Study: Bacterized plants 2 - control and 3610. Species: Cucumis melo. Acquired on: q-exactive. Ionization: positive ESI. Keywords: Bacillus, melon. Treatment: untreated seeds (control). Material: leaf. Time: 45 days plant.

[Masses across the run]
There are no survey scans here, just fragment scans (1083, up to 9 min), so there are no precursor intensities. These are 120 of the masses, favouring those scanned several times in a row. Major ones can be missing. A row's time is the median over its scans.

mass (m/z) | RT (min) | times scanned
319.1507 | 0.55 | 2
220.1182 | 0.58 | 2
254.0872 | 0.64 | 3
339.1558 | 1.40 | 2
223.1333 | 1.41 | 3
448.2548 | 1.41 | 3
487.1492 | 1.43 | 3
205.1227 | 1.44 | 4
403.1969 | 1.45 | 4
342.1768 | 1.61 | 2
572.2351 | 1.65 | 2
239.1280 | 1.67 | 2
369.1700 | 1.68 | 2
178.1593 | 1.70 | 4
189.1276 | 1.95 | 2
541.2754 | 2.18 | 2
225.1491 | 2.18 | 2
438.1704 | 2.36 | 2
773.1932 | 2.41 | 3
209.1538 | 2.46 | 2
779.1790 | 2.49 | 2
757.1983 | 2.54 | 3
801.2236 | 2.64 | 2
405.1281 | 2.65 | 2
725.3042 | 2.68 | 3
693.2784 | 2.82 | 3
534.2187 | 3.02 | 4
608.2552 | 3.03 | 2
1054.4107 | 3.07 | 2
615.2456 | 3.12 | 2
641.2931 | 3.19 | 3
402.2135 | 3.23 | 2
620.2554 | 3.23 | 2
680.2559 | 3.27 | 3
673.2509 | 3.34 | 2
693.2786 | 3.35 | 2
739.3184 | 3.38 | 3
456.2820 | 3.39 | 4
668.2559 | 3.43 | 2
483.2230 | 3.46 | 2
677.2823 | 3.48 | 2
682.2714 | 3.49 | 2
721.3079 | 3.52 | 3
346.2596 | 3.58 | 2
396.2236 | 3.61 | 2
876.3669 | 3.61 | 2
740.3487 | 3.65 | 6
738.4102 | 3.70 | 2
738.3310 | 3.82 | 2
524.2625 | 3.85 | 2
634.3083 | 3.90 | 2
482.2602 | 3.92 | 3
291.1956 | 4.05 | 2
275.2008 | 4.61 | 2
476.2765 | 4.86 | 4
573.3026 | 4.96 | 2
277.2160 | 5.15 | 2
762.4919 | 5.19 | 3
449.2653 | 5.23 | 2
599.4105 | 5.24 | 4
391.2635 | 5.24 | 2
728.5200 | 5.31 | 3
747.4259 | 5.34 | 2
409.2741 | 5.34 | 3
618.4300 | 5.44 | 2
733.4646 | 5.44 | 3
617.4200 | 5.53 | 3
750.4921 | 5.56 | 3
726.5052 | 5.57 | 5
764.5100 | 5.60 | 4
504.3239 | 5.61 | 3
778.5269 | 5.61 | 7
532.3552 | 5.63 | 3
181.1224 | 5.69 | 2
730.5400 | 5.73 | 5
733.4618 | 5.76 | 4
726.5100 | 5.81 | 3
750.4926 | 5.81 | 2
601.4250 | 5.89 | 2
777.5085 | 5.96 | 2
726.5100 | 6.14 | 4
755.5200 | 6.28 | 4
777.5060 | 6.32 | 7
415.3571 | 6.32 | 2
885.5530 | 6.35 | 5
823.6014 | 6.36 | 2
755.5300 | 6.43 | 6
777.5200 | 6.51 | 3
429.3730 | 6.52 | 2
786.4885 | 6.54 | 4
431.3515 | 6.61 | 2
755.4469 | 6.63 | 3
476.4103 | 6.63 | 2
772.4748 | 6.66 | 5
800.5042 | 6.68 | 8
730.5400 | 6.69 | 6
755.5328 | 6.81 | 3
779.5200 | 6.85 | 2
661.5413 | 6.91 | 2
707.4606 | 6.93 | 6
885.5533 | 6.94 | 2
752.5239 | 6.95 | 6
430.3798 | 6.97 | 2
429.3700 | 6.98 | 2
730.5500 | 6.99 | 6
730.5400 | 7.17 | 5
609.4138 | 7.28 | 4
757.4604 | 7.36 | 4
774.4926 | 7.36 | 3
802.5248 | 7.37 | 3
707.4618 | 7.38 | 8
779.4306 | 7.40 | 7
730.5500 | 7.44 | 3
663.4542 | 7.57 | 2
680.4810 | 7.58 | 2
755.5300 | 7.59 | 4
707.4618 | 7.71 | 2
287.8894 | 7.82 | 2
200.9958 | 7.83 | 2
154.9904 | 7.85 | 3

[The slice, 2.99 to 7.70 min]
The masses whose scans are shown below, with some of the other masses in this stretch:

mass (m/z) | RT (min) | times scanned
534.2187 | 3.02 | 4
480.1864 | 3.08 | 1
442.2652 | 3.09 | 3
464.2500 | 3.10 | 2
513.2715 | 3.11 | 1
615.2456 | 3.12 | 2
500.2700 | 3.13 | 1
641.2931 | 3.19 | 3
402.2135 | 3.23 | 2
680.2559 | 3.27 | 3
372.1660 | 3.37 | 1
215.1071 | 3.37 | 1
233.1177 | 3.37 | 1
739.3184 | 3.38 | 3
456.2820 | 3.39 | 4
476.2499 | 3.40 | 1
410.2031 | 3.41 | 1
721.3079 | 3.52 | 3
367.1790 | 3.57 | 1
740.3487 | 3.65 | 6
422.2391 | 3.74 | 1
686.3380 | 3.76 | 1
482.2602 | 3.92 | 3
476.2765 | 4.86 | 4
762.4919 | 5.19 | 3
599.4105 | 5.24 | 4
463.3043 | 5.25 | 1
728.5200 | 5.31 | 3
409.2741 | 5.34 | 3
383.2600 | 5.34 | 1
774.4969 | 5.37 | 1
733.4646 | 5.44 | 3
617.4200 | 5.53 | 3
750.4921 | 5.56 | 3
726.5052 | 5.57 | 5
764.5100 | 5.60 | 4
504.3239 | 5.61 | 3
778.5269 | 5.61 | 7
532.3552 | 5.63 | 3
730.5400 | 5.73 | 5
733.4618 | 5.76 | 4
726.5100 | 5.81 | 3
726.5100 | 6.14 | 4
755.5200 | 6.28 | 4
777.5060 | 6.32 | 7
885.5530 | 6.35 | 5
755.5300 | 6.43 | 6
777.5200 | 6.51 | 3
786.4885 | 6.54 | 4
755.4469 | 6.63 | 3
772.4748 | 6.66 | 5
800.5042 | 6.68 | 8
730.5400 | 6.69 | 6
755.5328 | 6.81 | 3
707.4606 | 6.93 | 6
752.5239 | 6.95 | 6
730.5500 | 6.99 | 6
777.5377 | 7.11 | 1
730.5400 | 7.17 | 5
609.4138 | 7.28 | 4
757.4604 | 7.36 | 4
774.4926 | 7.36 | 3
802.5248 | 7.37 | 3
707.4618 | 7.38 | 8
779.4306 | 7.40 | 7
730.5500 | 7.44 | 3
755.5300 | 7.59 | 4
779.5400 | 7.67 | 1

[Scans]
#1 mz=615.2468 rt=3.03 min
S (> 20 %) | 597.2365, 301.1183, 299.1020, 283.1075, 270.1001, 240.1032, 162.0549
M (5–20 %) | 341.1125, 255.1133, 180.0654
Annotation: Ion C30H36FN4O9+; neutral C30H35FN4O9, RDBE 15; structure open.

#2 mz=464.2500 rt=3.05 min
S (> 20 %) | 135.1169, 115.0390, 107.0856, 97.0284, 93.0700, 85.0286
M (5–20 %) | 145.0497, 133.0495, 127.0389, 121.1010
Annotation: Assigned product ions: 135.1169 C10H15+, 107.0856 C8H11+, 97.0284 C5H5O2+, 93.0700 C7H9+. Level 3: C21H34O10 | [M+NH4]+ | CC1(C)C2CC=C(COC3OC(COC4OCC(O)(CO)C4O)C(O)C(O)C3O)C1C2 or isomer. Compound class: Lipids and lipid-like molecules / Prenol lipids.

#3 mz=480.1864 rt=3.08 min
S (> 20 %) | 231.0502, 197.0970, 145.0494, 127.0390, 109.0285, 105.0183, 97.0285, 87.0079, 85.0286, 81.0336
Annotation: Ion C23H30NO10+, likely [M+NH4]+ of C23H26O10; structure open.
Ranked candidates for C23H26O10 [M+NH4]+:
- O=C(O)CC(=O)OCC1OC(OC(c2ccccc2)C(O)c2ccccc2)C(O)C(O)C1O (in silico) 0.16
- something else 0.84

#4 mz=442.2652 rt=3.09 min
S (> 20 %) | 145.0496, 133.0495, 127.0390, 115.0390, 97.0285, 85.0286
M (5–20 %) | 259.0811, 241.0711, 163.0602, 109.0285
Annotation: Putatively 2-octoxy-6-[[(2S,3R,4S,5R)-3,4,5-trihydroxyoxan-2-yl]oxymethyl]oxane-3,4,5-triol (C19H36O10, [M+NH4]+): CCCCCCCCOC1OC(COC2OCC(O)C(O)C2O)C(O)C(O)C1O A positional isomer or stereoisomer could give the same spectrum. (Fatty Acyls)

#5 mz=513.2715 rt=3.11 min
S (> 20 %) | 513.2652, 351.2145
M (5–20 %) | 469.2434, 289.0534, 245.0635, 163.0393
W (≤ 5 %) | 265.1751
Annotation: Candidate ion formulas, none certain: C27H37N4O6+, score 0.10. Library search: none.

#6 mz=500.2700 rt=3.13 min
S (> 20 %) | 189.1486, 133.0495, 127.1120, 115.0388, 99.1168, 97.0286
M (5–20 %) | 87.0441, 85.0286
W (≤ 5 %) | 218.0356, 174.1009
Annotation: Ion C21H42NO12+, likely [M+NH4]+ of C21H38O12; structure open. Class: Fatty Acyls.

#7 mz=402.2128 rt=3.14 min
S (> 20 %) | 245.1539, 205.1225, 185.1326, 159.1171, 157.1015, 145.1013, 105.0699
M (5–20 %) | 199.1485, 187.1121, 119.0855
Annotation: Ion C19H32NO8+, likely [M+NH4]+ of C19H28O8; structure open.

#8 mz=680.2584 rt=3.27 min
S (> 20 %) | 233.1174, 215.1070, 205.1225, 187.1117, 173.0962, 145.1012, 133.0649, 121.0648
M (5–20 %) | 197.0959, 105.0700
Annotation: Small ions: 145.1012 C11H13+, 121.0648 C8H9O+, 105.0700 C8H9+. Candidate ion formulas, none certain: C32H42NO15+, score 0.22. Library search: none.

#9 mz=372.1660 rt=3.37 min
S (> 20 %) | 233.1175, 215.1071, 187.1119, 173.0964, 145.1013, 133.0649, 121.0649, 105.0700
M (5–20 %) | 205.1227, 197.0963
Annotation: Ion C17H26NO8+, likely [M+NH4]+ of C17H22O8; structure open.

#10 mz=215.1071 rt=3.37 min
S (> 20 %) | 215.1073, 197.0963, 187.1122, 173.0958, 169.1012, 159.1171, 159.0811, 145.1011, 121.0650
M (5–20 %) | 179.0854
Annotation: Composition C14H15O2+; not identified further.

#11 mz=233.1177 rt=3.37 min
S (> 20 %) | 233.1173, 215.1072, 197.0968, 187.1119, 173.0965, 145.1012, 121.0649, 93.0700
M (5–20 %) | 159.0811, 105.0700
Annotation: Composition C14H17O3+; not identified further.

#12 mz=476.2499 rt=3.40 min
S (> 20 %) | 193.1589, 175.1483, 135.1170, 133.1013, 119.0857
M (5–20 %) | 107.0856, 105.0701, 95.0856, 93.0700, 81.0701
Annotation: Ion C22H38NO10+, likely [M+NH4]+ of C22H34O10; structure open. Class: Prenol lipids.

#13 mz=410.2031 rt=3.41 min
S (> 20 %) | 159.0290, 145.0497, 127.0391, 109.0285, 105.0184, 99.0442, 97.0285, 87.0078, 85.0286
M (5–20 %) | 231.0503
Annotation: Ion C17H32NO10+, likely [M+NH4]+ of C17H28O10; structure open.
Ranked candidates for C17H28O10 [M+NH4]+:
- CCCCCCCC(=O)OC1OC(COC(=O)CC(=O)O)C(O)C(O)C1O (in silico) 0.19
- something else 0.81

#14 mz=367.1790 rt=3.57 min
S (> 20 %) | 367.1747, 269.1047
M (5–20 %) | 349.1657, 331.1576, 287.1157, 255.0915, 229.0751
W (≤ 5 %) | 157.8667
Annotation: Losses from the precursor: 2 H2O to 331.1576. Candidate ion formulas, none certain: C16H31O7S+, score 0.37. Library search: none.

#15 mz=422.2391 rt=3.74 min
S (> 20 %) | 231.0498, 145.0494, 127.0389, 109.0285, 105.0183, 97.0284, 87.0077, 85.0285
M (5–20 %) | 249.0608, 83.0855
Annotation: Fragments: 127.0389 C6H7O3+, 105.0183 C3H5O4+, 85.0285 C4H5O2+. Ion C19H36NO9+, likely [M+NH4]+ of C19H32O9; structure open.
Ranked candidates for C19H32O9 [M+NH4]+:
- CC(C)=CCCC(C)CCOC1OC(COC(=O)CC(=O)O)C(O)C(O)C1O 0.34
- something else 0.66

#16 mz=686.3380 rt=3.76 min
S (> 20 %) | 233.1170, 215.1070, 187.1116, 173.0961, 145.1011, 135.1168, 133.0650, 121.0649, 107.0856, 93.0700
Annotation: Small ions: 145.1011 C11H13+, 135.1168 C10H15+, 121.0649 C8H9O+, 107.0856 C8H11+, 93.0700 C7H9+. Candidate ion formulas, none certain: C33H52NO14+, score 0.54. Top candidate: [M+NH4]+ of C33H48O14. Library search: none.

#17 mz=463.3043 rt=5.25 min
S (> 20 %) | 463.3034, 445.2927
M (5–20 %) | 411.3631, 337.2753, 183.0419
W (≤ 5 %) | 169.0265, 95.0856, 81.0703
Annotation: Losses from the precursor: H2O to 445.2927. Fragment formulas: 445.2927 C25H42NaO5+, 337.2753 C21H37O3+. Best ion formula, uncertain: C25H44NaO6+.

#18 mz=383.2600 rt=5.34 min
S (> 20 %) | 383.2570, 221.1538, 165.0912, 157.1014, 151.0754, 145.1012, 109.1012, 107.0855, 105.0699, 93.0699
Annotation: Peaks explained: 221.1538 C14H21O2+, 165.0912 C10H13O2+, 109.1012 C8H13+, 93.0699 C7H9+. Ion C25H35O3+, likely [M+H]+ of C25H34O3; structure open.
Ranked candidates for C25H34O3 [M+H]+:
- 5,6-epoxy-3-hydroxy-5,6-dihydro-12'-apo-beta-caroten-12'-al, CC(C=O)=CC=CC=C(C)C=CC=C(C)C=CC12OC1(C)CC(O)CC2(C)C 0.25
- CC(C=O)=CC=CC=C(C)C=CC=C(C)C=C=C1C(C)(C)CC(O)CC1(C)O 0.04
- CC(C=CC=C(C)C=CC1=C(C)C(=O)C(O)CC1(C)C)=CC=CC=C(C)CO (in silico) 0.03
- something else 0.68

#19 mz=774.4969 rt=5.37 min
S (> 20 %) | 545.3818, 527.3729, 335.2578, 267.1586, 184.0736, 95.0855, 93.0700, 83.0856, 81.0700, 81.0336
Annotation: Small ions: 95.0855 C7H11+, 93.0700 C7H9+, 83.0856 C6H11+, 81.0700 C6H9+, 81.0336 C5H5O+. No formula scored well. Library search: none.

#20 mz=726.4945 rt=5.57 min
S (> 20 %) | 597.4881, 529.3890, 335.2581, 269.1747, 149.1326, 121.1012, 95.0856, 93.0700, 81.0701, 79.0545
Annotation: Candidate ion formulas, none certain: C43H68NO8+, score 0.68. Under C43H68NO8+: fragment formulas: 597.4881 C39H65O4+, 529.3890 C33H53O5+, 335.2581 C21H35O3+, 269.1747 C15H25O4+, 93.0700 C7H9+, 81.0701 C6H9+. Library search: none.

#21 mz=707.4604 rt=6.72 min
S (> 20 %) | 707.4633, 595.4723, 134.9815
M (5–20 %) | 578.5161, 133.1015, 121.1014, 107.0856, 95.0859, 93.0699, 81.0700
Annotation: Ion C38H69NaO8P+, likely [M+Na]+ of C38H69O8P; structure open.

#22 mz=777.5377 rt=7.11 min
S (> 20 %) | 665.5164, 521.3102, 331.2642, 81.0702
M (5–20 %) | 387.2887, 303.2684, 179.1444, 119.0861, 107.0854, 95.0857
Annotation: Small ions: 119.0861 C9H11+, 107.0854 C8H11+, 95.0857 C7H11+, 81.0702 C6H9+. No formula scored well. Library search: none.

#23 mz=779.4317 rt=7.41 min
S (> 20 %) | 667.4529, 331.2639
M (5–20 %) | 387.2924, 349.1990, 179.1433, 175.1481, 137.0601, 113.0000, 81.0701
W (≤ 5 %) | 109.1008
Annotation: Small ions: 137.0601 C8H9O2+, 81.0701 C6H9+. No formula scored well. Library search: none.

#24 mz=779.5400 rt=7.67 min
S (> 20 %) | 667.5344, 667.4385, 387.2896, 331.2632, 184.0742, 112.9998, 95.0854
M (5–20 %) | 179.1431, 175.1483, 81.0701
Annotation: Tentatively the lipid PC 34:3 (C42H78NO8P, [M+Na]+). The selected precursor is its M+1 isotope peak.

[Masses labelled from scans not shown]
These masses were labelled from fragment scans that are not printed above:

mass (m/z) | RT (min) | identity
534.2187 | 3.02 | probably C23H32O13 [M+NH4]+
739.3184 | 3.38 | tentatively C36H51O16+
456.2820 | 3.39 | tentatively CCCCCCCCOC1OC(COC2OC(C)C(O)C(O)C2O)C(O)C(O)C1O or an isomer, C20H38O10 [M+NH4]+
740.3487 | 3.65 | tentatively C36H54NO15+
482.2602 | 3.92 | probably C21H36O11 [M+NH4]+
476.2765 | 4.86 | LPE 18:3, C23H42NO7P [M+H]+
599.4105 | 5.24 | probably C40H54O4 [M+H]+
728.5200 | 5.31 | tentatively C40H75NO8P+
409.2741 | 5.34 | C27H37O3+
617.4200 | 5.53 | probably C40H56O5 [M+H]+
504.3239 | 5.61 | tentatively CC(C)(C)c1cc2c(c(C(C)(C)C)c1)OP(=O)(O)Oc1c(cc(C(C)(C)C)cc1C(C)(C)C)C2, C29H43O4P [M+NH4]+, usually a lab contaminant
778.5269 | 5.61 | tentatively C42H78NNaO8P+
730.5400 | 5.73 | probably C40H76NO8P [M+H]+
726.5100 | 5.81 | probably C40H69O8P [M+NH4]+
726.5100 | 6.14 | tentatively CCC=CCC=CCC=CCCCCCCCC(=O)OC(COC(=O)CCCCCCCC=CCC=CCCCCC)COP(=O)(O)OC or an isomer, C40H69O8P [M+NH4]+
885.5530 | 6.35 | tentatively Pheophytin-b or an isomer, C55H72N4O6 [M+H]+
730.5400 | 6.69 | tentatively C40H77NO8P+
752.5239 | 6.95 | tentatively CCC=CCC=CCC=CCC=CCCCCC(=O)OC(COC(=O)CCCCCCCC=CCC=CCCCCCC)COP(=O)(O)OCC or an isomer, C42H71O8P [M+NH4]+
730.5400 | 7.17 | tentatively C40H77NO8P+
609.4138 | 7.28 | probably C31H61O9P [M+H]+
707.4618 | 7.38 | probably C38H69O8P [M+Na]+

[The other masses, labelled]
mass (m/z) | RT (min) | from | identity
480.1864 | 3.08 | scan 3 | probably C23H26O10 [M+NH4]+
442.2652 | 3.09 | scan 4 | putatively 2-octoxy-6-[[(2S,3R,4S,5R)-3,4,5-trihydroxyoxan-2-yl]oxymethyl]oxane-3,4,5-triol or an isomer, C19H36O10 [M+NH4]+
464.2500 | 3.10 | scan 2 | tentatively CC1(C)C2CC=C(COC3OC(COC4OCC(O)(CO)C4O)C(O)C(O)C3O)C1C2 or an isomer, C21H34O10 [M+NH4]+
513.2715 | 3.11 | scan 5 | unlabelled
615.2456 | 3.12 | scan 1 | C30H36FN4O9+
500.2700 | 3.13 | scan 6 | probably C21H38O12 [M+NH4]+
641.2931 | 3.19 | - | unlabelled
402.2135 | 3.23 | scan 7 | probably C19H28O8 [M+NH4]+
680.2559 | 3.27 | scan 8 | unlabelled
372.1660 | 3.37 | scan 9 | probably C17H22O8 [M+NH4]+
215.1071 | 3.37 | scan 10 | C14H15O2+
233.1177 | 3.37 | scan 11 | C14H17O3+
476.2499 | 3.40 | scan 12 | probably C22H34O10 [M+NH4]+
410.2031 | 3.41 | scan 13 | probably C17H28O10 [M+NH4]+
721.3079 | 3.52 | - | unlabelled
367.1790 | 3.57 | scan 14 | unlabelled
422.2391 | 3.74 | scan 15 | probably C19H32O9 [M+NH4]+
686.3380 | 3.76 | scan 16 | unlabelled
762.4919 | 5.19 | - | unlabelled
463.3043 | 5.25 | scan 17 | tentatively C25H44NaO6+
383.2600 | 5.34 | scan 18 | probably C25H34O3 [M+H]+
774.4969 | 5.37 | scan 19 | unlabelled
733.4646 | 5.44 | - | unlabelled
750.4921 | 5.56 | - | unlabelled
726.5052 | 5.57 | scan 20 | unlabelled
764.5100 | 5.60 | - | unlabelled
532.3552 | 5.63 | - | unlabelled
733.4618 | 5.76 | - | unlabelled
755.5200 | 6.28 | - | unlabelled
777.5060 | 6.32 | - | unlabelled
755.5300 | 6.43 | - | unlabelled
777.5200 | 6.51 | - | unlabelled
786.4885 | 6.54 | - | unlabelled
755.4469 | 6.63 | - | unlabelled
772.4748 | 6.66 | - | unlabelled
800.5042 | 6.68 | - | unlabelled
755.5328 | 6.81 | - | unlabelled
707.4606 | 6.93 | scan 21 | probably C38H69O8P [M+Na]+
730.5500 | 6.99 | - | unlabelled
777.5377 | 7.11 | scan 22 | unlabelled
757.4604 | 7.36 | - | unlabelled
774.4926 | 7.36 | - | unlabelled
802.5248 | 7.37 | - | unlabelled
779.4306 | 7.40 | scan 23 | unlabelled
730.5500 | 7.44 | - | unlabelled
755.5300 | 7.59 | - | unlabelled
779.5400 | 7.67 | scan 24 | perhaps an isotope peak of C42H78NNaO8P+